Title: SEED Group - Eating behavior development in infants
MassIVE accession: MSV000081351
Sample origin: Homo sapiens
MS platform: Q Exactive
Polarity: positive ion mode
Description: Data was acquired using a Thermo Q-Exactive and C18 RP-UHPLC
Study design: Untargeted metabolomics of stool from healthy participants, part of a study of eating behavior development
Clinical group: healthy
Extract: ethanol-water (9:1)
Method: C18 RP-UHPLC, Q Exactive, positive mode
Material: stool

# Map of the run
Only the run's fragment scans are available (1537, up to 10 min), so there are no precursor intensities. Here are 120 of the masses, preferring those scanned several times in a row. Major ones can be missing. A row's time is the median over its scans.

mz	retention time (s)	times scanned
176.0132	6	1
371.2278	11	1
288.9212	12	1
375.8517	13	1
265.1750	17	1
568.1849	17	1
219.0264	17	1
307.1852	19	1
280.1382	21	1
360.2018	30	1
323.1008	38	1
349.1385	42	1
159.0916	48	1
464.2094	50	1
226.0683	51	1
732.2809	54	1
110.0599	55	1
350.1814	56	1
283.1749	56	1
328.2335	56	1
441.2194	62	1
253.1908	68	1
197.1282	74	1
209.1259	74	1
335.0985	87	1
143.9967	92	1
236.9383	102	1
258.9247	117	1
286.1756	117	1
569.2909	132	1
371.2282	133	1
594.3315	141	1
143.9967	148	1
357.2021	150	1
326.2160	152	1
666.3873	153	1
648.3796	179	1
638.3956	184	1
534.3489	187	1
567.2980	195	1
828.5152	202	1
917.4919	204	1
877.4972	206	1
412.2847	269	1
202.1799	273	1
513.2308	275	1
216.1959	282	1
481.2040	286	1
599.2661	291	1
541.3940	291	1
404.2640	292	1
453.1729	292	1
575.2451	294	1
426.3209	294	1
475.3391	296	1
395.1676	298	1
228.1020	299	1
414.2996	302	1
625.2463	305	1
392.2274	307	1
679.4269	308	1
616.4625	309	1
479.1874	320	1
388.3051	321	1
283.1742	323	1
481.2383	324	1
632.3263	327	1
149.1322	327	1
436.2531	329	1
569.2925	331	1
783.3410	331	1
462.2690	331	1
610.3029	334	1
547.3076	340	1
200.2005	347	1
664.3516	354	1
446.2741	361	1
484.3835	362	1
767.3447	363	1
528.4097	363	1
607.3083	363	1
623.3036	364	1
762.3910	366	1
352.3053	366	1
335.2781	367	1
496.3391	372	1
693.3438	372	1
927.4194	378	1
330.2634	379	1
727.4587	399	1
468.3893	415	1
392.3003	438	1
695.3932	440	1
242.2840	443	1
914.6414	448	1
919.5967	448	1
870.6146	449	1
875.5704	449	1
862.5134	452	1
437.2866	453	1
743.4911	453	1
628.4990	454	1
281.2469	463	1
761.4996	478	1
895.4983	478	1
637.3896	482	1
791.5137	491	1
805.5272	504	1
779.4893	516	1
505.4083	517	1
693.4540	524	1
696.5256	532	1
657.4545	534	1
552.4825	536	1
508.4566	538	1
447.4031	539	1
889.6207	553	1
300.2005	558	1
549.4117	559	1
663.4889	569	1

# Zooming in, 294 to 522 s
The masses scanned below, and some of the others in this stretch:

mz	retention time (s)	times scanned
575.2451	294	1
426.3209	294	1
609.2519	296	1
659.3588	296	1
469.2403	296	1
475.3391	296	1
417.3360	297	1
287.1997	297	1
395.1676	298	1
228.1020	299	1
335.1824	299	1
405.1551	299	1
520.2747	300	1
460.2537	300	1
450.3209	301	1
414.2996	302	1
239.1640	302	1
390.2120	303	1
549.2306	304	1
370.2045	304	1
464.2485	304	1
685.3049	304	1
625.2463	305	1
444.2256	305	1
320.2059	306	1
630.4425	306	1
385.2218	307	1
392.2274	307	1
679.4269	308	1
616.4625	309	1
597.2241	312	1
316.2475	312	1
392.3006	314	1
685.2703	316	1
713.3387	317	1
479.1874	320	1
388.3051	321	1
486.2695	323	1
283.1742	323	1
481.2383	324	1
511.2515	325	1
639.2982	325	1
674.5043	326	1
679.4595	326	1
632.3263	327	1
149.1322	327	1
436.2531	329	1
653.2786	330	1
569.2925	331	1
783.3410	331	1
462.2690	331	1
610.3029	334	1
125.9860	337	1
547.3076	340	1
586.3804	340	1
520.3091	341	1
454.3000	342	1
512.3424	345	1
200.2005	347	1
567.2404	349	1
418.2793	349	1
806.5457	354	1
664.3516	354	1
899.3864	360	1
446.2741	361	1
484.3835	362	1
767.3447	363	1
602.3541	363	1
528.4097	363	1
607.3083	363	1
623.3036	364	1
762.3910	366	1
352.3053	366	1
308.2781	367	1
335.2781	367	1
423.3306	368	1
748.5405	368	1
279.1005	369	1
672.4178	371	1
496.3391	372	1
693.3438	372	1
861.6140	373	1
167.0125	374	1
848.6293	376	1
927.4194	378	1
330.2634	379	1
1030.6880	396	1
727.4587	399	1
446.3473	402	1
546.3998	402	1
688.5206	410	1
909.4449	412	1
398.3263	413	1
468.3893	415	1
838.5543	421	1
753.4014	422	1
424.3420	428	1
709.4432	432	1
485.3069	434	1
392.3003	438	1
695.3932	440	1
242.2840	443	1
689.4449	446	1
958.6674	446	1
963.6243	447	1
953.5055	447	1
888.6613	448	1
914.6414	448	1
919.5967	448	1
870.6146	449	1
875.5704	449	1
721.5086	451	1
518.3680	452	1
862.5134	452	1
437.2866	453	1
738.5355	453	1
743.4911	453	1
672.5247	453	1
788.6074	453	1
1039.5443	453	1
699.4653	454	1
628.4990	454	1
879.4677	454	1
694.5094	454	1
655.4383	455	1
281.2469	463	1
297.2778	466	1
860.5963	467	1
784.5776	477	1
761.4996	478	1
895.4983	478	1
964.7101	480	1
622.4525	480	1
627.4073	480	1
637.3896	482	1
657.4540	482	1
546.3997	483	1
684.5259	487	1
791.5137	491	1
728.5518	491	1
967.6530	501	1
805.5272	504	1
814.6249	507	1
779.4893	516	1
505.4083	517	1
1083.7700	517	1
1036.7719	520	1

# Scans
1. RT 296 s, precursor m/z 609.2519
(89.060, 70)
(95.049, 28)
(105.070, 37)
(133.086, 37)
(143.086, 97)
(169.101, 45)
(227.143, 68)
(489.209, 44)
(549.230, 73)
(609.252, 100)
C28H42NaO13+; most likely C28H42O13 as [M+Na]+. No structure assigned.
Peak formulas, by exact mass:
  89.060: C4H9O2+
  95.049: C6H7O+
  105.070: C8H9+
  143.086: C11H11+
  169.101: C13H13+
  227.143: C16H19O+
  489.209: C24H34NaO9+
  549.230: C26H38NaO11+ (C2H4O2 lost)
  609.252: C28H42NaO13+ precursor

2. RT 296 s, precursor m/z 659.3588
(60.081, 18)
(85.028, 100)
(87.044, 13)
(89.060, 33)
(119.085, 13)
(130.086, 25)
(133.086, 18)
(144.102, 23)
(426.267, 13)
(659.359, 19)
Fragments with one fitting formula: 144.102 C7H14NO2+, 130.086 C6H12NO2+, 119.085 C9H11+, 89.060 C4H9O2+, 87.044 C4H7O2+, 85.028 C4H5O2+, 60.081 C3H10N+.

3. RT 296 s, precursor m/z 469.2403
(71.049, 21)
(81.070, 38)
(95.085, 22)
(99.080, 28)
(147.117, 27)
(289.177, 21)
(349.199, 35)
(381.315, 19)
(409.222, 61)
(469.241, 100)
Mass differences fit C6H12O6 to 289.177. Fragments with one fitting formula: 147.117 C11H15+, 99.080 C6H11O+, 95.085 C7H11+, 81.070 C6H9+, 71.049 C4H7O+. Tentative formulas, best first: C22H38NaO9+ 0.16.

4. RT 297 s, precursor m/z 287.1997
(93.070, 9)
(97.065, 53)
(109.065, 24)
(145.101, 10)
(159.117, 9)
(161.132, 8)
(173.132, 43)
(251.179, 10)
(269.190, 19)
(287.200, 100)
C19H27O2+; most likely C19H26O2 as [M+H]+. No structure assigned. Likely class: Steroids and steroid derivatives.
Peak formulas, by exact mass:
  93.070: C7H9+
  97.065: C6H9O+
  109.065: C7H9O+
  145.101: C11H13+
  159.117: C12H15+
  161.132: C12H17+
  173.132: C13H17+
  251.179: C19H23+ (2 H2O lost)
  269.190: C19H25O+ (H2O lost)
  287.200: C19H27O2+ precursor
Structure candidates for C19H26O2 [M+H]+, most likely first:
  CC12CCC3C(CCC4=CC(=O)CCC43C)C1=CCC2O 0.45
  CC1CC2=CC(=O)CCC2C2CCC3(C)C(=O)CCC3C12 0.05
  CC1CC2C(CCC3(C)C(=O)CCC23)C2CCC(=O)C=C12 0.04
  none of these 0.46

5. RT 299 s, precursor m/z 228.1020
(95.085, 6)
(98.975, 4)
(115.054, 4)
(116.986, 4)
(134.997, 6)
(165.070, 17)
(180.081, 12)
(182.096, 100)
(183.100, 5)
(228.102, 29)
C14H14NO2+; most likely C14H13NO2 as [M+H]+. No structure assigned.
Peak formulas, by exact mass:
  165.070: C13H9+ (CH5NO2 lost)
  180.081: C13H10N+ (CH4O2 lost)
  182.096: C13H12N+ (CH2O2 lost)
  228.102: C14H14NO2+ precursor

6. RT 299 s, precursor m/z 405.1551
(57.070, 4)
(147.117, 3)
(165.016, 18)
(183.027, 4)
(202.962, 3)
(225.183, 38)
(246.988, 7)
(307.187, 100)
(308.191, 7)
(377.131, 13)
C16H30NaO8S+; most likely C16H30O8S as [M+Na]+. No structure assigned. Likely class: Fatty Acyls.
Peak formulas, by exact mass:
  225.183: C12H26NaO2+
  246.988: C6H8NaO7S+
  307.187: C16H28NaO4+ (H2O4S lost)
Structure candidates for C16H30O8S [M+Na]+, most likely first:
  4-(2-decoxyethoxy)-4-oxo-3-sulfobutanoic acid, CCCCCCCCCCOCCOC(=O)C(CC(=O)O)S(=O)(=O)O 0.24
  CCCCCCCCCCOCCOC(=O)CC(C(=O)O)S(=O)(=O)O (in silico) 0.13
  none of these 0.63

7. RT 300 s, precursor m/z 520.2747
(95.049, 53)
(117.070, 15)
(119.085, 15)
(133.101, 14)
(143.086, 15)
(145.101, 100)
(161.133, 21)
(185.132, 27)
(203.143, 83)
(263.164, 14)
C24H42NO11+; most likely C24H38O11 as [M+NH4]+. No structure assigned.
Peak formulas, by exact mass:
  95.049: C6H7O+
  117.070: C9H9+
  119.085: C9H11+
  143.086: C11H11+
  145.101: C11H13+
  161.133: C12H17+
  185.132: C14H17+
  203.143: C14H19O+
  263.164: C16H23O3+

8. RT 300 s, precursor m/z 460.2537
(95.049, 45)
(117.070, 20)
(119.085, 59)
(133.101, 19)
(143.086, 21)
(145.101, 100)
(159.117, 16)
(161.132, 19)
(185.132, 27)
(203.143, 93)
C22H38NO9+; most likely C22H34O9 as [M+NH4]+. No structure assigned.
Peak formulas, by exact mass:
  95.049: C6H7O+
  117.070: C9H9+
  119.085: C9H11+
  143.086: C11H11+
  145.101: C11H13+
  159.117: C12H15+
  161.132: C12H17+
  185.132: C14H17+
  203.143: C14H19O+

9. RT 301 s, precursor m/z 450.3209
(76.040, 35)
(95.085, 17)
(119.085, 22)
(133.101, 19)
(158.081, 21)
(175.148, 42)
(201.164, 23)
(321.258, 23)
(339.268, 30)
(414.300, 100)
[M+H]+, C26H43NO5, CC(CCC(=O)NCC(=O)O)C1CCC2C3C(O)CC4CC(O)CCC4(C)C3CCC12C, Glycoursodeoxycholic acid [level 2]. Compound class: Steroids and steroid derivatives.
Peak formulas, by exact mass:
  76.040: C2H6NO2+
  95.085: C7H11+
  119.085: C9H11+
  158.081: C7H12NO3+ from *C(C)CCC(=O)NCC(=O)O
  175.148: C13H19+
  201.164: C15H21+
  321.258: C24H33+
  339.268: C24H35O+
  414.300: C26H40NO3+ (2 H2O lost)

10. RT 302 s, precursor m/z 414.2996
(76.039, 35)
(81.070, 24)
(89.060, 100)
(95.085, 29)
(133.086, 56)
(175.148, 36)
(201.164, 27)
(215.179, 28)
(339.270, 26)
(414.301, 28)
Appears at about the same time as scan 9, and the two masses fit one molecule, C26H43NO5, as [M+H]+ there and [M+H-2H2O]+ here. The ion is then C26H40NO3+.
Peak formulas, by exact mass:
  76.039: C2H6NO2+
  81.070: C6H9+
  95.085: C7H11+
  175.148: C13H19+
  201.164: C15H21+
  215.179: C16H23+
  414.301: C26H40NO3+ precursor

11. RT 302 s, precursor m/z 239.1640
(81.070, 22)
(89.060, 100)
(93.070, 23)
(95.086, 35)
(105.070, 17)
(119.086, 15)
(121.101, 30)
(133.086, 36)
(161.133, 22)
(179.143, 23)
C14H23O3+; most likely C14H22O3 as [M+H]+. No structure assigned.
Peak formulas, by exact mass:
  81.070: C6H9+
  93.070: C7H9+
  95.086: C7H11+
  105.070: C8H9+
  119.086: C9H11+
  121.101: C9H13+
  161.133: C12H17+ (C2H6O3 lost)
  179.143: C12H19O+ (C2H4O2 lost)

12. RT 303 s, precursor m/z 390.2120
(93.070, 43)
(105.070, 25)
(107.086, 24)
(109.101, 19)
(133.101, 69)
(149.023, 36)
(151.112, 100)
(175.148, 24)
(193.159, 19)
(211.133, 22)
C18H32NO8+; most likely C18H28O8 as [M+NH4]+. No structure assigned. Likely class: Carboxylic acids and derivatives.
Peak formulas, by exact mass:
  93.070: C7H9+
  105.070: C8H9+
  107.086: C8H11+
  109.101: C8H13+
  149.023: C8H5O3+
  151.112: C10H15O+
  175.148: C13H19+
  193.159: C13H21O+
  211.133: C12H19O3+

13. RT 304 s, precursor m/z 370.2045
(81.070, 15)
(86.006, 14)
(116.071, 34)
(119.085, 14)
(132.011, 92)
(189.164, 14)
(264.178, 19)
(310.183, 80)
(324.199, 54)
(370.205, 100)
C19H32NO4S+; most likely C19H31NO4S as [M+H]+. No structure assigned. Likely class: Carboxylic acids and derivatives.
Peak formulas, by exact mass:
  81.070: C6H9+
  86.006: C3H4NS+
  116.071: C5H10NO2+
  119.085: C9H11+
  132.011: C4H6NO2S+
  189.164: C14H21+
  264.178: C16H26NS+
  310.183: C17H28NO2S+ (C2H4O2 lost)
  324.199: C18H30NO2S+ (CH2O2 lost)
  370.205: C19H32NO4S+ precursor

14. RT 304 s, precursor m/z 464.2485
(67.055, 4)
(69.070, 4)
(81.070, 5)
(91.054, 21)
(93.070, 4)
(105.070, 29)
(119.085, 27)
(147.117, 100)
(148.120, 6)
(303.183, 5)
C21H38NO10+; most likely C21H34O10 as [M+NH4]+. No structure assigned. Likely class: Carboxylic acids and derivatives.
Peak formulas, by exact mass:
  67.055: C5H7+
  81.070: C6H9+
  91.054: C7H7+
  93.070: C7H9+
  105.070: C8H9+
  119.085: C9H11+
  147.117: C11H15+

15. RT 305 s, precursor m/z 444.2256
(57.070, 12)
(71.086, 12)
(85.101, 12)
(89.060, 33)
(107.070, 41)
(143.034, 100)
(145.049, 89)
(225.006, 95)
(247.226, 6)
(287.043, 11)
C18H38NO9S+; most likely C18H34O9S as [M+NH4]+. No structure assigned. Likely class: Fatty Acyls.
Peak formulas, by exact mass:
  57.070: C4H9+
  71.086: C5H11+
  85.101: C6H13+
  89.060: C4H9O2+
  107.070: C4H11O3+
  143.034: C6H7O4+
  145.049: C6H9O4+
  225.006: C6H9O7S+
  247.226: C14H31O3+
  287.043: C8H15O9S+
Structure candidates for C18H34O9S [M+NH4]+, most likely first:
  CCCCCCCCCCOCCOCCOC(=O)CC(C(=O)O)S(=O)(=O)O (in silico) 0.08
  CCCCCCCCCCOCCOCCOC(=O)C(CC(=O)O)S(=O)(=O)O (in silico) 0.05
  none of these 0.87

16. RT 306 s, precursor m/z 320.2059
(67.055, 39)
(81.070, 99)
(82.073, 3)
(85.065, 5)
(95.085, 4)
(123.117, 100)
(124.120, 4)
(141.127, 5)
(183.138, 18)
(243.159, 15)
Ion formula C15H30NO6+; adduct and structure open.
Peak formulas, by exact mass:
  67.055: C5H7+
  81.070: C6H9+
  85.065: C5H9O+
  123.117: C9H15+
  141.127: C9H17O+
  183.138: C11H19O2+
  243.159: C13H23O4+ (C2H7NO2 lost)

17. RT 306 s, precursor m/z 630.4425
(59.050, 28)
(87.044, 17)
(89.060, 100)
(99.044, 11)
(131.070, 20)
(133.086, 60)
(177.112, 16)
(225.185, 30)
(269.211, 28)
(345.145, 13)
C30H64NO12+; most likely C30H60O12 as [M+NH4]+. No structure assigned.
Peak formulas, by exact mass:
  59.050: C3H7O+
  87.044: C4H7O2+
  89.060: C4H9O2+
  99.044: C5H7O2+
  131.070: C6H11O3+
  177.112: C8H17O4+
  225.185: C14H25O2+
  269.211: C16H29O3+

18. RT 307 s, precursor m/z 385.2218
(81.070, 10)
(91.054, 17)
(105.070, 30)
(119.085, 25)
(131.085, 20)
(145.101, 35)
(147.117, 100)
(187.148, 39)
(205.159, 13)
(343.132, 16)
C20H33O7+; most likely C20H32O7 as [M+H]+. No structure assigned.
Peak formulas, by exact mass:
  81.070: C6H9+
  91.054: C7H7+
  105.070: C8H9+
  119.085: C9H11+
  131.085: C10H11+
  145.101: C11H13+
  147.117: C11H15+
  187.148: C14H19+
  205.159: C14H21O+

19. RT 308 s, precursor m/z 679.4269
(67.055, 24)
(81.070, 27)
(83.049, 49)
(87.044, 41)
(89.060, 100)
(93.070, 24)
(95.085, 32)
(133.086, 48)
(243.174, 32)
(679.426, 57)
Fragments with one fitting formula: 95.085 C7H11+, 93.070 C7H9+, 89.060 C4H9O2+, 87.044 C4H7O2+, 83.049 C5H7O+, 81.070 C6H9+, 67.055 C5H7+. Tentative formulas, best first: C34H63O13+ 0.29.

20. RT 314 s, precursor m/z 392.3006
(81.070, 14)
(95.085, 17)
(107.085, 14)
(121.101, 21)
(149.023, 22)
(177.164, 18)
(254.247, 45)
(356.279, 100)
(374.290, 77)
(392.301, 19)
C20H42NO6+; most likely C20H41NO6 as [M+H]+. No structure assigned.
Peak formulas, by exact mass:
  81.070: C6H9+
  95.085: C7H11+
  107.085: C8H11+
  121.101: C9H13+
  177.164: C13H21+
  254.247: C16H32NO+
  356.279: C20H38NO4+ (2 H2O lost)
  374.290: C20H40NO5+ (H2O lost)
  392.301: C20H42NO6+ precursor

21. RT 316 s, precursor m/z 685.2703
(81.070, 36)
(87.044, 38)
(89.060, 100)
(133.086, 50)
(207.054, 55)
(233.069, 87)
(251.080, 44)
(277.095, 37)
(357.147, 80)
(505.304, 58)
Best formula C36H39F3N2O8 as [M+H]+; not identified further.
Peak formulas, by exact mass:
  81.070: C6H9+
  87.044: C4H7O2+
  277.095: C15H12F3N2+
  505.304: C32H39F2N2O+

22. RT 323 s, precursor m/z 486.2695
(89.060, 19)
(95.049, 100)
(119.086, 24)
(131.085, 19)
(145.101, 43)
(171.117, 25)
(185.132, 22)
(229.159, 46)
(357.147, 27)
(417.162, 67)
C24H40NO9+; most likely C24H36O9 as [M+NH4]+. No structure assigned.
Peak formulas, by exact mass:
  89.060: C4H9O2+
  95.049: C6H7O+
  119.086: C9H11+
  131.085: C10H11+
  145.101: C11H13+
  171.117: C13H15+
  185.132: C14H17+
  229.159: C16H21O+

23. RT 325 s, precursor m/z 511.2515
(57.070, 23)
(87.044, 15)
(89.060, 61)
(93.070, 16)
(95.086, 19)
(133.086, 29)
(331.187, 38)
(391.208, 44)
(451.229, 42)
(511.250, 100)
C24H40NaO10+; most likely C24H40O10 as [M+Na]+. No structure assigned. A better scan would help confirm this.
Peak formulas, by exact mass:
  57.070: C4H9+
  87.044: C4H7O2+
  89.060: C4H9O2+
  93.070: C7H9+
  95.086: C7H11+
  331.187: C18H28NaO4+
  391.208: C20H32NaO6+
  451.229: C22H36NaO8+ (C2H4O2 lost)
  511.250: C24H40NaO10+ precursor

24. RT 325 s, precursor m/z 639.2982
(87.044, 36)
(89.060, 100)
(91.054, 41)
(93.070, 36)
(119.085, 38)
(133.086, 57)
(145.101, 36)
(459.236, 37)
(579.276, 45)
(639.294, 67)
Mass differences fit C2H4O2 to 579.276, C6H12O6 to 459.236. Fragments with one fitting formula: 145.101 C11H13+, 119.085 C9H11+, 93.070 C7H9+, 91.054 C7H7+, 89.060 C4H9O2+, 87.044 C4H7O2+. Tentative formulas, best first: C27H52KO14+ 0.28.

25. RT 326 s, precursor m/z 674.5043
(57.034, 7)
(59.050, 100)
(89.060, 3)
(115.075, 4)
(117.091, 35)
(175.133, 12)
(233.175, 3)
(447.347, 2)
Best structure, with high confidence: PPG (11), CC(O)COC(C)COC(C)COC(C)COC(C)COC(C)COC(C)COC(C)COC(C)COC(C)COC(C)CO (C33H68O12, [M+NH4]+). Likely class: Organooxygen compounds.
Peak formulas, by exact mass:
  57.034: C3H5O+
  59.050: C3H7O+
  115.075: C6H11O2+
  117.091: C6H13O2+
  175.133: C9H19O3+
Structure candidates for C33H68O12 [M+NH4]+, most likely first:
  PPG (11), CC(O)COC(C)COC(C)COC(C)COC(C)COC(C)COC(C)COC(C)COC(C)COC(C)COC(C)CO 0.94
  none of these 0.06

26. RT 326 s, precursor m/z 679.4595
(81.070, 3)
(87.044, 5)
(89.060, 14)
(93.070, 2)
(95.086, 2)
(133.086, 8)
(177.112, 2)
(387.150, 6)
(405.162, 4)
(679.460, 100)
Comes out with scan 25, and together they fit one molecule, C33H68O12, as [M+NH4]+ there and [M+Na]+ here. Likely PPG (11), CC(O)COC(C)COC(C)COC(C)COC(C)COC(C)COC(C)COC(C)COC(C)COC(C)COC(C)CO (C33H68O12, [M+Na]+). Likely class: Organooxygen compounds. This ion alone may not settle the call.
Peak formulas, by exact mass:
  81.070: C6H9+
  87.044: C4H7O2+
  89.060: C4H9O2+ from *COC(C)CO
  93.070: C7H9+
  95.086: C7H11+
  177.112: C8H17O4+
  679.460: C33H68NaO12+ precursor

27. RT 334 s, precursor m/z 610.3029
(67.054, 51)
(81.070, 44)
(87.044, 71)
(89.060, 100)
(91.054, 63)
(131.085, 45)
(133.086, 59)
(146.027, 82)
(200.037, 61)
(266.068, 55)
Fragments with one fitting formula: 131.085 C10H11+, 91.054 C7H7+, 89.060 C4H9O2+, 87.044 C4H7O2+, 81.070 C6H9+, 67.054 C5H7+. Tentative formulas, best first: C31H48NO9S+ 0.46.

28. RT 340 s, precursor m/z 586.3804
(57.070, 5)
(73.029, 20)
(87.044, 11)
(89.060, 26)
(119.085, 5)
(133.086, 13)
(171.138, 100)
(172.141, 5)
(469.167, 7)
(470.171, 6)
C27H56NO12+; most likely C27H52O12 as [M+NH4]+. No structure assigned. Likely class: Carboxylic acids and derivatives.
Peak formulas, by exact mass:
  57.070: C4H9+
  73.029: C3H5O2+
  87.044: C4H7O2+
  89.060: C4H9O2+
  119.085: C9H11+
  171.138: C10H19O2+
Structure candidates for C27H52O12 [M+NH4]+, most likely first:
  CCCCCCCC(=O)OCCOCCOCCOCCOCCOCCOCCOCCOCCC(=O)O 0.48
  CCCCC(CC)C(=O)OCCOCCOCCOCCOCCOCCOCCOCCOCCC(=O)O 0.18
  CCCCCCCC(=O)OCCOCCOCCOCCOCCOCCOCCOCCOCC(=O)OC 0.04
  none of these 0.30

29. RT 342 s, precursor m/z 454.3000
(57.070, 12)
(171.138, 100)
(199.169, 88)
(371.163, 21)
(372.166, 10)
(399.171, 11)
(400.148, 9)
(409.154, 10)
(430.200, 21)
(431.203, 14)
C21H44NO9+; most likely C21H40O9 as [M+NH4]+. No structure assigned.
Peak formulas, by exact mass:
  57.070: C4H9+
  171.138: C10H19O2+
  199.169: C12H23O2+
Structure candidates for C21H40O9 [M+NH4]+, most likely first:
  CCCCCCCC(=O)OCCOCCOCCOCCOCCOCCC(=O)O 0.13
  CCCCC(CC)C(=O)OCCOCCOCCOCCOCCOCCC(=O)O 0.06
  CCCCCCCC(=O)OCCOCCOCCOCCOCCOCC(=O)OC 0.04
  none of these 0.77

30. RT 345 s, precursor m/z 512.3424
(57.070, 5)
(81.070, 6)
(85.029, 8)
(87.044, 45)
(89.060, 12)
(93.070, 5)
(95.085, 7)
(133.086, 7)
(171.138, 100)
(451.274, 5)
C24H50NO10+; most likely C24H46O10 as [M+NH4]+. No structure assigned. Likely class: Fatty Acyls.
Peak formulas, by exact mass:
  57.070: C4H9+
  81.070: C6H9+
  85.029: C4H5O2+
  87.044: C4H7O2+
  89.060: C4H9O2+
  93.070: C7H9+
  95.085: C7H11+
  171.138: C10H19O2+
Structure candidates for C24H46O10 [M+NH4]+, most likely first:
  CCCCCCCC(=O)OCCOCCOCCOCCOCCOCCOCCOC(C)=O 0.22
  CCCCC(CC)C(=O)OCCOCCOCCOCCOCCOCCOCCOC(C)=O 0.11
  CCCCCCCC(=O)OCCOCCOCCOCCOCCOCCOCCC(=O)OC 0.09
  none of these 0.58

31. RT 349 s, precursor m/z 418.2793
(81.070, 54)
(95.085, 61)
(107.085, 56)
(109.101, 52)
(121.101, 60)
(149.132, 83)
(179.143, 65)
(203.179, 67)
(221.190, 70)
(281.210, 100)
C21H40NO7+; most likely C21H36O7 as [M+NH4]+. No structure assigned.
Peak formulas, by exact mass:
  81.070: C6H9+
  95.085: C7H11+
  107.085: C8H11+
  109.101: C8H13+
  121.101: C9H13+
  149.132: C11H17+
  179.143: C12H19O+
  203.179: C15H23+
  221.190: C15H25O+
  281.210: C17H29O3+

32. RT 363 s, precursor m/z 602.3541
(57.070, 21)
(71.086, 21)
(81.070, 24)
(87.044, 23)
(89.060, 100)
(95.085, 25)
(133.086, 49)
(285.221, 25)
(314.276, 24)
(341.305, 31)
C30H52NO11+; most likely C30H48O11 as [M+NH4]+. No structure assigned.
Peak formulas, by exact mass:
  57.070: C4H9+
  71.086: C5H11+
  81.070: C6H9+
  87.044: C4H7O2+
  89.060: C4H9O2+
  95.085: C7H11+
  285.221: C20H29O+
  341.305: C21H41O3+

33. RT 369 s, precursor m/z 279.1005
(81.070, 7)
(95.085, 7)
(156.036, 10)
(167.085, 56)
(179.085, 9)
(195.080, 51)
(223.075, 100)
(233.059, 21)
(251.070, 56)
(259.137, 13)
C18H15O3+; most likely C18H14O3 as [M+H]+. No structure assigned.
Peak formulas, by exact mass:
  81.070: C6H9+
  167.085: C13H11+
  179.085: C14H11+
  195.080: C14H11O+ (C4H4O2 lost)
  223.075: C15H11O2+ (C3H4O lost)
  233.059: C16H9O2+ (C2H6O lost)
  251.070: C16H11O3+ (C2H4 lost)
Structure candidates for C18H14O3 [M+H]+, most likely first:
  2-ethoxy-3-phenylnaphthalene-1,4-dione, CCOC1=C(c2ccccc2)C(=O)c2ccccc2C1=O 0.34
  2-ethoxy-6-phenylnaphthalene-1,4-dione, CCOC1=CC(=O)c2cc(-c3ccccc3)ccc2C1=O 0.12
  2-(4-ethoxyphenyl)naphthalene-1,4-dione, CCOc1ccc(C2=CC(=O)c3ccccc3C2=O)cc1 0.05
  2-ethoxy-5-phenylnaphthalene-1,4-dione, CCOC1=CC(=O)c2c(cccc2-c2ccccc2)C1=O 0.03
  none of these 0.46

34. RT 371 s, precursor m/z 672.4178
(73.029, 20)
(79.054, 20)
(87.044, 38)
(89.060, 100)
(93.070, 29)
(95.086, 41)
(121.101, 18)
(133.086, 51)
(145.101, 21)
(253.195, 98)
Fragments with one fitting formula: 145.101 C11H13+, 121.101 C9H13+, 95.086 C7H11+, 93.070 C7H9+, 89.060 C4H9O2+, 87.044 C4H7O2+, 79.054 C6H7+, 73.029 C3H5O2+. Tentative formulas, best first: C31H62NO14+ 0.29.

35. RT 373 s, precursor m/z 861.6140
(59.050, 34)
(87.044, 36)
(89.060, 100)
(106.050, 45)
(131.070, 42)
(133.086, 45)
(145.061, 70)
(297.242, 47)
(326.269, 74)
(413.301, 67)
Tentative composition C44H85N4O12+. This ion alone may not settle the call.
Peak formulas, by exact mass:
  59.050: C3H7O+
  87.044: C4H7O2+
  106.050: C3H8NO3+
  131.070: C6H11O3+
  145.061: C5H9N2O3+
  297.242: C18H33O3+
  326.269: C19H36NO3+
  413.301: C22H41N2O5+

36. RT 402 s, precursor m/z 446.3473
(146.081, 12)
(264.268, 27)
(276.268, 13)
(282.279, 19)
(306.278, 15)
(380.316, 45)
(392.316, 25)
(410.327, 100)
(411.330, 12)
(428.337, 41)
C24H48NO6+; most likely C24H47NO6 as [M+H]+. No structure assigned.
Peak formulas, by exact mass:
  146.081: C6H12NO3+
  264.268: C18H34N+
  282.279: C18H36NO+
  380.316: C23H42NO3+
  392.316: C24H42NO3+ (3 H2O lost)
  410.327: C24H44NO4+ (2 H2O lost)
  428.337: C24H46NO5+ (H2O lost)

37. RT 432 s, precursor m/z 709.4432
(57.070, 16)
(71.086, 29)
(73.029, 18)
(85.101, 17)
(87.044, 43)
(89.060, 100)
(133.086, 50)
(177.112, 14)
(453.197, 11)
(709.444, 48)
Fragments with one fitting formula: 89.060 C4H9O2+, 87.044 C4H7O2+, 85.101 C6H13+, 73.029 C3H5O2+, 71.086 C5H11+, 57.070 C4H9+. Tentative formulas, best first: C39H66O9P+ 0.36.

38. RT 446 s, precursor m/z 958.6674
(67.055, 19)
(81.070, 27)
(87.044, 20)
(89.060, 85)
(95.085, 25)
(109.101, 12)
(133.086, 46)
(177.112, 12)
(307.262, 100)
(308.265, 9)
Tentative composition C48H96NO17+.
Peak formulas, by exact mass:
  67.055: C5H7+
  81.070: C6H9+
  87.044: C4H7O2+
  89.060: C4H9O2+
  95.085: C7H11+
  109.101: C8H13+
  177.112: C8H17O4+
  307.262: C20H35O2+
Structure candidates for C48H92O17 [M+NH4]+, most likely first:
  CCCCCC=CCC=CCCCCCCCC(=O)OCCOCCOCCOCCOCCOCCOCCOCCOCCOCCOCCOCCOCCOCCOCCO (in silico) 0.15
  none of these 0.85

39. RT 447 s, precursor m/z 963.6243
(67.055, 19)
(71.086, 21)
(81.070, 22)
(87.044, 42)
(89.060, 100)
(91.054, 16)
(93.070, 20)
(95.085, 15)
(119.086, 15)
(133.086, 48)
Fragments with one fitting formula: 119.086 C9H11+, 95.085 C7H11+, 93.070 C7H9+, 91.054 C7H7+, 89.060 C4H9O2+, 87.044 C4H7O2+, 81.070 C6H9+, 71.086 C5H11+, 67.055 C5H7+.

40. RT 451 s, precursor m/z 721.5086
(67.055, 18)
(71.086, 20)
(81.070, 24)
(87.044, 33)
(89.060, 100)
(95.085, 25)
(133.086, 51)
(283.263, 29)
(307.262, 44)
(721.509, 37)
Tentatively CCCCCCCCCCCCCCOCCOCCOCCOCCOCCOCCOCCOCCOCCOCCOCCO or a related isomer (C36H74O12, [M+Na]+). This ion alone may not settle the call.
Peak formulas, by exact mass:
  67.055: C5H7+
  71.086: C5H11+
  81.070: C6H9+
  87.044: C4H7O2+
  89.060: C4H9O2+
  95.085: C7H11+
  283.263: C18H35O2+
  307.262: C20H35O2+
  721.509: C36H74NaO12+ precursor

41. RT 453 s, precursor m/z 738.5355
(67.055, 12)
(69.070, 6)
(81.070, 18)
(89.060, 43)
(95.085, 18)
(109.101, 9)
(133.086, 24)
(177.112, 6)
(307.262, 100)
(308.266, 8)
Tentatively CCCCCC=CCC=CCCCCCCCC(=O)OCCOCCOCCOCCOCCOCCOCCOCCOCCOCCO or a related isomer (C38H72O12, [M+NH4]+).
Peak formulas, by exact mass:
  67.055: C5H7+
  69.070: C5H9+
  81.070: C6H9+
  89.060: C4H9O2+
  95.085: C7H11+
  109.101: C8H13+
  177.112: C8H17O4+
  307.262: C20H35O2+

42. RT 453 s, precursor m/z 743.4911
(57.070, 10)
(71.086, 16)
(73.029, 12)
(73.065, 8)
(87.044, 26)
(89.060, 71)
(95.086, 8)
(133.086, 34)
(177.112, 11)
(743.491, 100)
Elutes with scan 40, and together they fit one molecule, C36H74O12, as [M+Na]+ there and [M+2Na-H]+ here. Going by this scan only: Tentatively CCCCCC=CCC=CCCCCCCCC(=O)OCCOCCOCCOCCOCCOCCOCCOCCOCCOCCO or a related isomer (C38H72O12, [M+Na]+). This ion alone may not settle the call.
Peak formulas, by exact mass:
  57.070: C4H9+
  71.086: C5H11+
  73.029: C3H5O2+
  73.065: C4H9O+
  87.044: C4H7O2+
  89.060: C4H9O2+
  95.086: C7H11+
  177.112: C8H17O4+
  743.491: C38H72NaO12+ precursor

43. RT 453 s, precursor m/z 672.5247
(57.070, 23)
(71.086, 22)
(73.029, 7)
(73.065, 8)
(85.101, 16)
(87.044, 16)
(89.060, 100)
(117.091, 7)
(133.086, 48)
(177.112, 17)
Tentatively CCCCCCCCCCCCCCOCCOCCOCCOCCOCCOCCOCCOCCOCCOCCO or a related isomer (C34H70O11, [M+NH4]+). Likely class: Organooxygen compounds.
Peak formulas, by exact mass:
  57.070: C4H9+
  71.086: C5H11+
  73.029: C3H5O2+
  73.065: C4H9O+
  85.101: C6H13+
  87.044: C4H7O2+
  89.060: C4H9O2+
  117.091: C6H13O2+
  177.112: C8H17O4+

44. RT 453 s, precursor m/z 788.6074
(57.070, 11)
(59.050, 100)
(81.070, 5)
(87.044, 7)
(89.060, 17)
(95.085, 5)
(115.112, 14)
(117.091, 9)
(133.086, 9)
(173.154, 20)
C40H86NO13+; most likely C40H82O13 as [M+NH4]+. No structure assigned. Likely class: Organooxygen compounds.
Peak formulas, by exact mass:
  57.070: C4H9+
  59.050: C3H7O+
  81.070: C6H9+
  87.044: C4H7O2+
  89.060: C4H9O2+
  95.085: C7H11+
  115.112: C7H15O+
  117.091: C6H13O2+
  173.154: C10H21O2+
Structure candidates for C40H82O13 [M+NH4]+, most likely first:
  CCCCOCC(C)OCC(C)OCC(C)OCC(C)OCC(C)OCC(C)OCC(C)OCC(C)OCC(C)OCC(C)OCC(C)OCC(C)O 0.40
  CCCCOC(C)COC(C)COC(C)COC(C)COC(C)COC(C)COC(C)COC(C)COC(C)COC(C)COC(C)COC(C)CO 0.26
  none of these 0.34

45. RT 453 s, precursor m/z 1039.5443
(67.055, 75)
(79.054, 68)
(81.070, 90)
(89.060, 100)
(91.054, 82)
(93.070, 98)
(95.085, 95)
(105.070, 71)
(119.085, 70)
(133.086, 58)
Fragments with one fitting formula: 119.085 C9H11+, 105.070 C8H9+, 95.085 C7H11+, 93.070 C7H9+, 91.054 C7H7+, 89.060 C4H9O2+, 81.070 C6H9+, 79.054 C6H7+, 67.055 C5H7+.

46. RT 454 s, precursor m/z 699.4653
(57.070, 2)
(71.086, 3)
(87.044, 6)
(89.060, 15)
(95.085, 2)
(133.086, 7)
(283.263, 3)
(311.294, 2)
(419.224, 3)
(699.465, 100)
C36H68NaO11+; most likely C36H68O11 as [M+Na]+. No structure assigned. Likely class: Fatty Acyls. This ion alone may not settle the call.
Peak formulas, by exact mass:
  57.070: C4H9+
  71.086: C5H11+
  87.044: C4H7O2+
  89.060: C4H9O2+
  95.085: C7H11+
  283.263: C18H35O2+
  311.294: C20H39O2+
  419.224: C18H36NaO9+
  699.465: C36H68NaO11+ precursor

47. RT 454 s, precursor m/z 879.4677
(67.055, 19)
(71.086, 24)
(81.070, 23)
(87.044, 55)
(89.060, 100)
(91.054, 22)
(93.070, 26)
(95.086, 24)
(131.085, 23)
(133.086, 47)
Tentative composition C44H72NaO16+. This ion alone may not settle the call.
Peak formulas, by exact mass:
  67.055: C5H7+
  71.086: C5H11+
  81.070: C6H9+
  87.044: C4H7O2+
  89.060: C4H9O2+
  91.054: C7H7+
  93.070: C7H9+
  95.086: C7H11+
  131.085: C10H11+

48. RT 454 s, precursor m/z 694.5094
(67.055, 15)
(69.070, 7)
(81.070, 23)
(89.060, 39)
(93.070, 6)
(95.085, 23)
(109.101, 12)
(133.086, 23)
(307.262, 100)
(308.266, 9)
Appears at about the same time as scan 46, and together they fit one molecule, C36H68O11, as [M+Na]+ there and [M+NH4]+ here. That would make the ion C36H72NO11+.
Peak formulas, by exact mass:
  67.055: C5H7+
  69.070: C5H9+
  81.070: C6H9+
  89.060: C4H9O2+
  93.070: C7H9+
  95.085: C7H11+
  109.101: C8H13+
  307.262: C20H35O2+
Structure candidates for C36H68O11 [M+NH4]+, most likely first:
  CCCCCC=CCC=CCCCCCCCC(=O)OCCOCCOCCOCCOCCOCCOCCOCCOCCO (in silico) 0.22
  none of these 0.78

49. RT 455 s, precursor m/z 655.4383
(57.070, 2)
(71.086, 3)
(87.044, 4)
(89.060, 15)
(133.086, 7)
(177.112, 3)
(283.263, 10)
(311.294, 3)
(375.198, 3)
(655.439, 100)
C34H64NaO10+; most likely C34H64O10 as [M+Na]+. No structure assigned. This ion alone may not settle the call.
Peak formulas, by exact mass:
  57.070: C4H9+
  71.086: C5H11+
  87.044: C4H7O2+
  283.263: C18H35O2+
  311.294: C20H39O2+
  375.198: C16H32NaO8+
  655.439: C34H64NaO10+ precursor

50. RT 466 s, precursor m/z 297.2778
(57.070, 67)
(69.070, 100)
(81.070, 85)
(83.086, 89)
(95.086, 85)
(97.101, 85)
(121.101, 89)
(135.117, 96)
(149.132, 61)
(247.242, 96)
Ion formula C19H37O2+; adduct and structure open. Likely class: Fatty Acyls.
Peak formulas, by exact mass:
  57.070: C4H9+
  69.070: C5H9+
  81.070: C6H9+
  83.086: C6H11+
  95.086: C7H11+
  97.101: C7H13+
  121.101: C9H13+
  135.117: C10H15+
  149.132: C11H17+
  247.242: C18H31+

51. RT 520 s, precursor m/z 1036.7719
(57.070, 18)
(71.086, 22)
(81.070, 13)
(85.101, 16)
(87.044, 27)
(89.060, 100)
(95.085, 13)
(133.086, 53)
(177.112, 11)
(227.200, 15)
C52H110NO18+; most likely C52H106O18 as [M+NH4]+. No structure assigned. A better scan would help confirm this.
Peak formulas, by exact mass:
  57.070: C4H9+
  71.086: C5H11+
  81.070: C6H9+
  85.101: C6H13+
  87.044: C4H7O2+
  89.060: C4H9O2+
  95.085: C7H11+
  177.112: C8H17O4+
  227.200: C14H27O2+
Structure candidates for C52H106O18 [M+NH4]+, most likely first:
  CCCCCCCCCCCCCCCCCCOCCOCCOCCOCCOCCOCCOCCOCCOCCOCCOCCOCCOCCOCCOCCOCCOCCO 0.35
  none of these 0.65

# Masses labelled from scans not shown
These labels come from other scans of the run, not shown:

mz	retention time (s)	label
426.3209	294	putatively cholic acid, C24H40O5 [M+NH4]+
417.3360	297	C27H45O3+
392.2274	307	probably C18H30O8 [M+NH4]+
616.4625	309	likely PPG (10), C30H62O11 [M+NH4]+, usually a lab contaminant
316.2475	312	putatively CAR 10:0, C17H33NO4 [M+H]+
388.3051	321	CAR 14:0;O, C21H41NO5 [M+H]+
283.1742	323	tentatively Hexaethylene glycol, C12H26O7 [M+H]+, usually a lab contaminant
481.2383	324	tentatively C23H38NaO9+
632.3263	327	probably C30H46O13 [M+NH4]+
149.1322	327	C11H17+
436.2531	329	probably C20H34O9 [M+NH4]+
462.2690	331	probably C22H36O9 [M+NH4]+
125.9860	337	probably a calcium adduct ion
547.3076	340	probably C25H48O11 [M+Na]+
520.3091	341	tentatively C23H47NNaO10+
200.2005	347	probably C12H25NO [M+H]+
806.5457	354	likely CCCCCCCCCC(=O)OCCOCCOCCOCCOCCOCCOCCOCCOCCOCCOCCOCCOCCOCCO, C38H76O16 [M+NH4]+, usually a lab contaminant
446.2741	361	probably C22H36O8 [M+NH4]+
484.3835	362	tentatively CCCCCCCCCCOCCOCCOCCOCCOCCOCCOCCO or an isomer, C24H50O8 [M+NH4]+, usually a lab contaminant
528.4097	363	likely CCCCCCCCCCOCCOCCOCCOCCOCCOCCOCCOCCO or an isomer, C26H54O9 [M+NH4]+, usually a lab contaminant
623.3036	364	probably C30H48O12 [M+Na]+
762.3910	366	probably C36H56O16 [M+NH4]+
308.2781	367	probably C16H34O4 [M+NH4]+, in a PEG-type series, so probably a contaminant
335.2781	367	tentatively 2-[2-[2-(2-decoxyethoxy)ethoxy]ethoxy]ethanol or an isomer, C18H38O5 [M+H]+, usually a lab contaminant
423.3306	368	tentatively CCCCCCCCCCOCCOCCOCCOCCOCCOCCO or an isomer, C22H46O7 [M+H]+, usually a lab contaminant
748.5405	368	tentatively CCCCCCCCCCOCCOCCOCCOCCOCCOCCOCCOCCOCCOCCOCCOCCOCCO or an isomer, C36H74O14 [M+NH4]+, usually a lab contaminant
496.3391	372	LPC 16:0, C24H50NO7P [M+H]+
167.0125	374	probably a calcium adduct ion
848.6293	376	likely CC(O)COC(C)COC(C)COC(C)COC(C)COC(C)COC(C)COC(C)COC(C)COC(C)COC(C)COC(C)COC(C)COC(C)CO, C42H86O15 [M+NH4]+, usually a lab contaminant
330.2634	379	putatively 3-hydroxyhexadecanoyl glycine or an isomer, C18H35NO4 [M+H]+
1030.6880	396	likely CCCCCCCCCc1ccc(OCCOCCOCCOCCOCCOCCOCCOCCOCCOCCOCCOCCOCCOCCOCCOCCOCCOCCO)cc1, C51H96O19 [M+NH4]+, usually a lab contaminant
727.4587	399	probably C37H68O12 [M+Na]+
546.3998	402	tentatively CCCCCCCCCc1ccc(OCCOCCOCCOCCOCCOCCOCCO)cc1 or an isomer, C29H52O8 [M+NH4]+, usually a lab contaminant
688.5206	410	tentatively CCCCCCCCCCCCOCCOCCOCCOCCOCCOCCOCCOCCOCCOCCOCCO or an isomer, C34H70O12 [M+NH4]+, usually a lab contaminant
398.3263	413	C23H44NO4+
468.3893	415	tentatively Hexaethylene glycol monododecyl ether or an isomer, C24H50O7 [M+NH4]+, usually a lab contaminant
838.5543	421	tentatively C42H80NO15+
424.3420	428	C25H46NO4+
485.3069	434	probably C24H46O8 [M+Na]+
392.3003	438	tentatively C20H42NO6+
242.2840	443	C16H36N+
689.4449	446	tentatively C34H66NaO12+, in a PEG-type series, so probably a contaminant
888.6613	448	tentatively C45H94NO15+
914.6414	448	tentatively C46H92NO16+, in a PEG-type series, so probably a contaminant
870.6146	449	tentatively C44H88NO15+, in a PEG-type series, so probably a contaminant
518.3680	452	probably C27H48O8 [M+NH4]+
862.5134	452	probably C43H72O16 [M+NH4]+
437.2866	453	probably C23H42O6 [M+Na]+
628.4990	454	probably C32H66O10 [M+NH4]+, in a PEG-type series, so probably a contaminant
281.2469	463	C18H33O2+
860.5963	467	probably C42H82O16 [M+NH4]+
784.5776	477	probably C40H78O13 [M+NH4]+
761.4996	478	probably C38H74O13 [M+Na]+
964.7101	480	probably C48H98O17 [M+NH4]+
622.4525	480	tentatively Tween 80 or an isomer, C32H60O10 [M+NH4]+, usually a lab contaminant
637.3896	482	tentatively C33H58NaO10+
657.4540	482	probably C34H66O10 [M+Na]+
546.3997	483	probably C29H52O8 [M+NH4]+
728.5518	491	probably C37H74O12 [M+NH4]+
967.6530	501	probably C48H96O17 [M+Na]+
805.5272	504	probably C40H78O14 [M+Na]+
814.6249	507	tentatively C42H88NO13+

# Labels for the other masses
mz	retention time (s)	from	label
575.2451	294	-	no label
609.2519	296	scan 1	probably C28H42O13 [M+Na]+
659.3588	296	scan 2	no label
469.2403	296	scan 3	no label
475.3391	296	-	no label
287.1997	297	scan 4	probably C19H26O2 [M+H]+
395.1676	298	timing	probably [M+Na]+ of the molecule that gives 390.2120 (C18H28O8)
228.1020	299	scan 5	probably C14H13NO2 [M+H]+
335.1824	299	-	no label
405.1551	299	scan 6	probably C16H30O8S [M+Na]+
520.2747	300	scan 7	probably C24H38O11 [M+NH4]+
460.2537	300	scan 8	probably C22H34O9 [M+NH4]+
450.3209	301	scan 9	putatively Glycoursodeoxycholic acid, C26H43NO5 [M+H]+
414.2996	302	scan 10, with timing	probably [M+H-2H2O]+ of the molecule that gives 450.3209 (putatively Glycoursodeoxycholic acid)
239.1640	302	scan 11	probably C14H22O3 [M+H]+
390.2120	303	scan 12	probably C18H28O8 [M+NH4]+
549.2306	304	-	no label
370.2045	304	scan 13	probably C19H31NO4S [M+H]+
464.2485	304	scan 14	probably C21H34O10 [M+NH4]+
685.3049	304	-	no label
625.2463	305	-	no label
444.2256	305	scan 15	probably C18H34O9S [M+NH4]+, in a PEG-type series, so probably a contaminant
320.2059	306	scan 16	C15H30NO6+
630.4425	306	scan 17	probably C30H60O12 [M+NH4]+
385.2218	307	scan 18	probably C20H32O7 [M+H]+
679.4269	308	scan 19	no label
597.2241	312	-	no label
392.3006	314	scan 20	probably C20H41NO6 [M+H]+
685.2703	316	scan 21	probably C36H39F3N2O8 [M+H]+
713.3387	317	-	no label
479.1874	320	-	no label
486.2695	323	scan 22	probably C24H36O9 [M+NH4]+
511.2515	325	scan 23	probably C24H40O10 [M+Na]+
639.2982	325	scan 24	no label
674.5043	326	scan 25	PPG (11), C33H68O12 [M+NH4]+, usually a lab contaminant
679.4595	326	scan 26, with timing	probably [M+Na]+ of the molecule that gives 674.5043 (PPG (11)), usually a lab contaminant
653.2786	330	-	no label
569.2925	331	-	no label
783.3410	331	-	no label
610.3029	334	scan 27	no label
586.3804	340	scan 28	probably C27H52O12 [M+NH4]+
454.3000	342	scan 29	probably C21H40O9 [M+NH4]+
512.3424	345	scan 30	probably C24H46O10 [M+NH4]+
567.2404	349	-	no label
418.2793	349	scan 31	probably C21H36O7 [M+NH4]+
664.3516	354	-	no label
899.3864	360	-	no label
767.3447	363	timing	probably [M+Na]+ of the molecule that gives 762.3910 (C36H56O16)
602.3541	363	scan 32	probably C30H48O11 [M+NH4]+
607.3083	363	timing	probably [M+Na]+ of the molecule that gives 602.3541 (C30H48O11)
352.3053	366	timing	probably [M+NH4]+ of the molecule that gives 335.2781 (C18H38O5), usually a lab contaminant
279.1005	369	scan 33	probably C18H14O3 [M+H]+
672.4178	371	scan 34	no label
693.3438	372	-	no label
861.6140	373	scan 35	tentatively C44H85N4O12+
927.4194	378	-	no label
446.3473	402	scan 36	probably C24H47NO6 [M+H]+
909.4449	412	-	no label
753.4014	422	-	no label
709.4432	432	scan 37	no label
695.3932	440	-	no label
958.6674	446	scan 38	tentatively C48H96NO17+, in a PEG-type series, so probably a contaminant
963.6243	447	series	likely a PEG-type polymer or detergent, in a series 44.026 Da apart in neutral mass
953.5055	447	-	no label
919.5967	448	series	likely a PEG-type polymer or detergent, in a series 44.026 Da apart in neutral mass
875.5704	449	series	likely a PEG-type polymer or detergent, in a series 44.026 Da apart in neutral mass
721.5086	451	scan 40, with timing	tentatively CCCCCCCCCCCCCCOCCOCCOCCOCCOCCOCCOCCOCCOCCOCCOCCO or an isomer, C36H74O12 [M+Na]+, usually a lab contaminant, though it may just be [M+H]+ of the molecule that gives 738.5355 (C38H72O12), usually a lab contaminant
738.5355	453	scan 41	tentatively CCCCCC=CCC=CCCCCCCCC(=O)OCCOCCOCCOCCOCCOCCOCCOCCOCCOCCO or an isomer, C38H72O12 [M+NH4]+, usually a lab contaminant
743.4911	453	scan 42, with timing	tentatively CCCCCC=CCC=CCCCCCCCC(=O)OCCOCCOCCOCCOCCOCCOCCOCCOCCOCCO or an isomer, C38H72O12 [M+Na]+, usually a lab contaminant, though it may just be [M+2Na-H]+ of the molecule that gives 721.5086 (C36H74O12), usually a lab contaminant
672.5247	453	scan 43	tentatively CCCCCCCCCCCCCCOCCOCCOCCOCCOCCOCCOCCOCCOCCOCCO or an isomer, C34H70O11 [M+NH4]+, usually a lab contaminant
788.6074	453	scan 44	probably C40H82O13 [M+NH4]+
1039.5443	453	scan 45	no label
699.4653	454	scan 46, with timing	probably [M+Na]+ of the molecule that gives 694.5094 (C36H68O11), in a PEG-type series, so probably a contaminant
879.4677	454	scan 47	tentatively C44H72NaO16+
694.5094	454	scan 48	probably C36H68O11 [M+NH4]+, in a PEG-type series, so probably a contaminant
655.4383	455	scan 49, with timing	probably C34H64O10 [M+Na]+, though it may just be [M+2Na-H]+ of the molecule that gives 628.4990 (C32H66O10)
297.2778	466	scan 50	C19H37O2+
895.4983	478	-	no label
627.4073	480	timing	probably [M+Na]+ of the molecule that gives 622.4525 (tentatively Tween 80 or an isomer), usually a lab contaminant
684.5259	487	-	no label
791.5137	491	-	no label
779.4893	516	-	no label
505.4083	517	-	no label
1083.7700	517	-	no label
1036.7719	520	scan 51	probably C52H106O18 [M+NH4]+

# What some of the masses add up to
- At 301 s, 2 masses probably come from one molecule, putatively Glycoursodeoxycholic acid (C26H43NO5): 450.3209 [M+H]+ and 414.2996 [M+H-2H2O]+.
- At 303 s, 2 masses probably come from one molecule, C18H28O8: 390.2120 [M+NH4]+ and 395.1676 [M+Na]+.
- At 326 s, 2 masses probably come from one molecule, PPG (11) (C33H68O12), usually a lab contaminant: 674.5043 [M+NH4]+ and 679.4595 [M+Na]+.
- At 363 s, 2 masses probably come from one molecule, C30H48O11: 602.3541 [M+NH4]+ and 607.3083 [M+Na]+.
- At 366 s, 2 masses probably come from one molecule, C36H56O16: 762.3910 [M+NH4]+ and 767.3447 [M+Na]+.
- At 367 s, 2 masses probably come from one molecule, tentatively 2-[2-[2-(2-decoxyethoxy)ethoxy]ethoxy]ethanol or an isomer (C18H38O5), usually a lab contaminant: 335.2781 [M+H]+ and 352.3053 [M+NH4]+.
- At 454 s, 2 masses probably come from one molecule, C36H68O11, in a PEG-type series, so probably a contaminant: 694.5094 [M+NH4]+ and 699.4653 [M+Na]+.
- At 480 s, 2 masses probably come from one molecule, tentatively Tween 80 or an isomer (C32H60O10), usually a lab contaminant: 622.4525 [M+NH4]+ and 627.4073 [M+Na]+.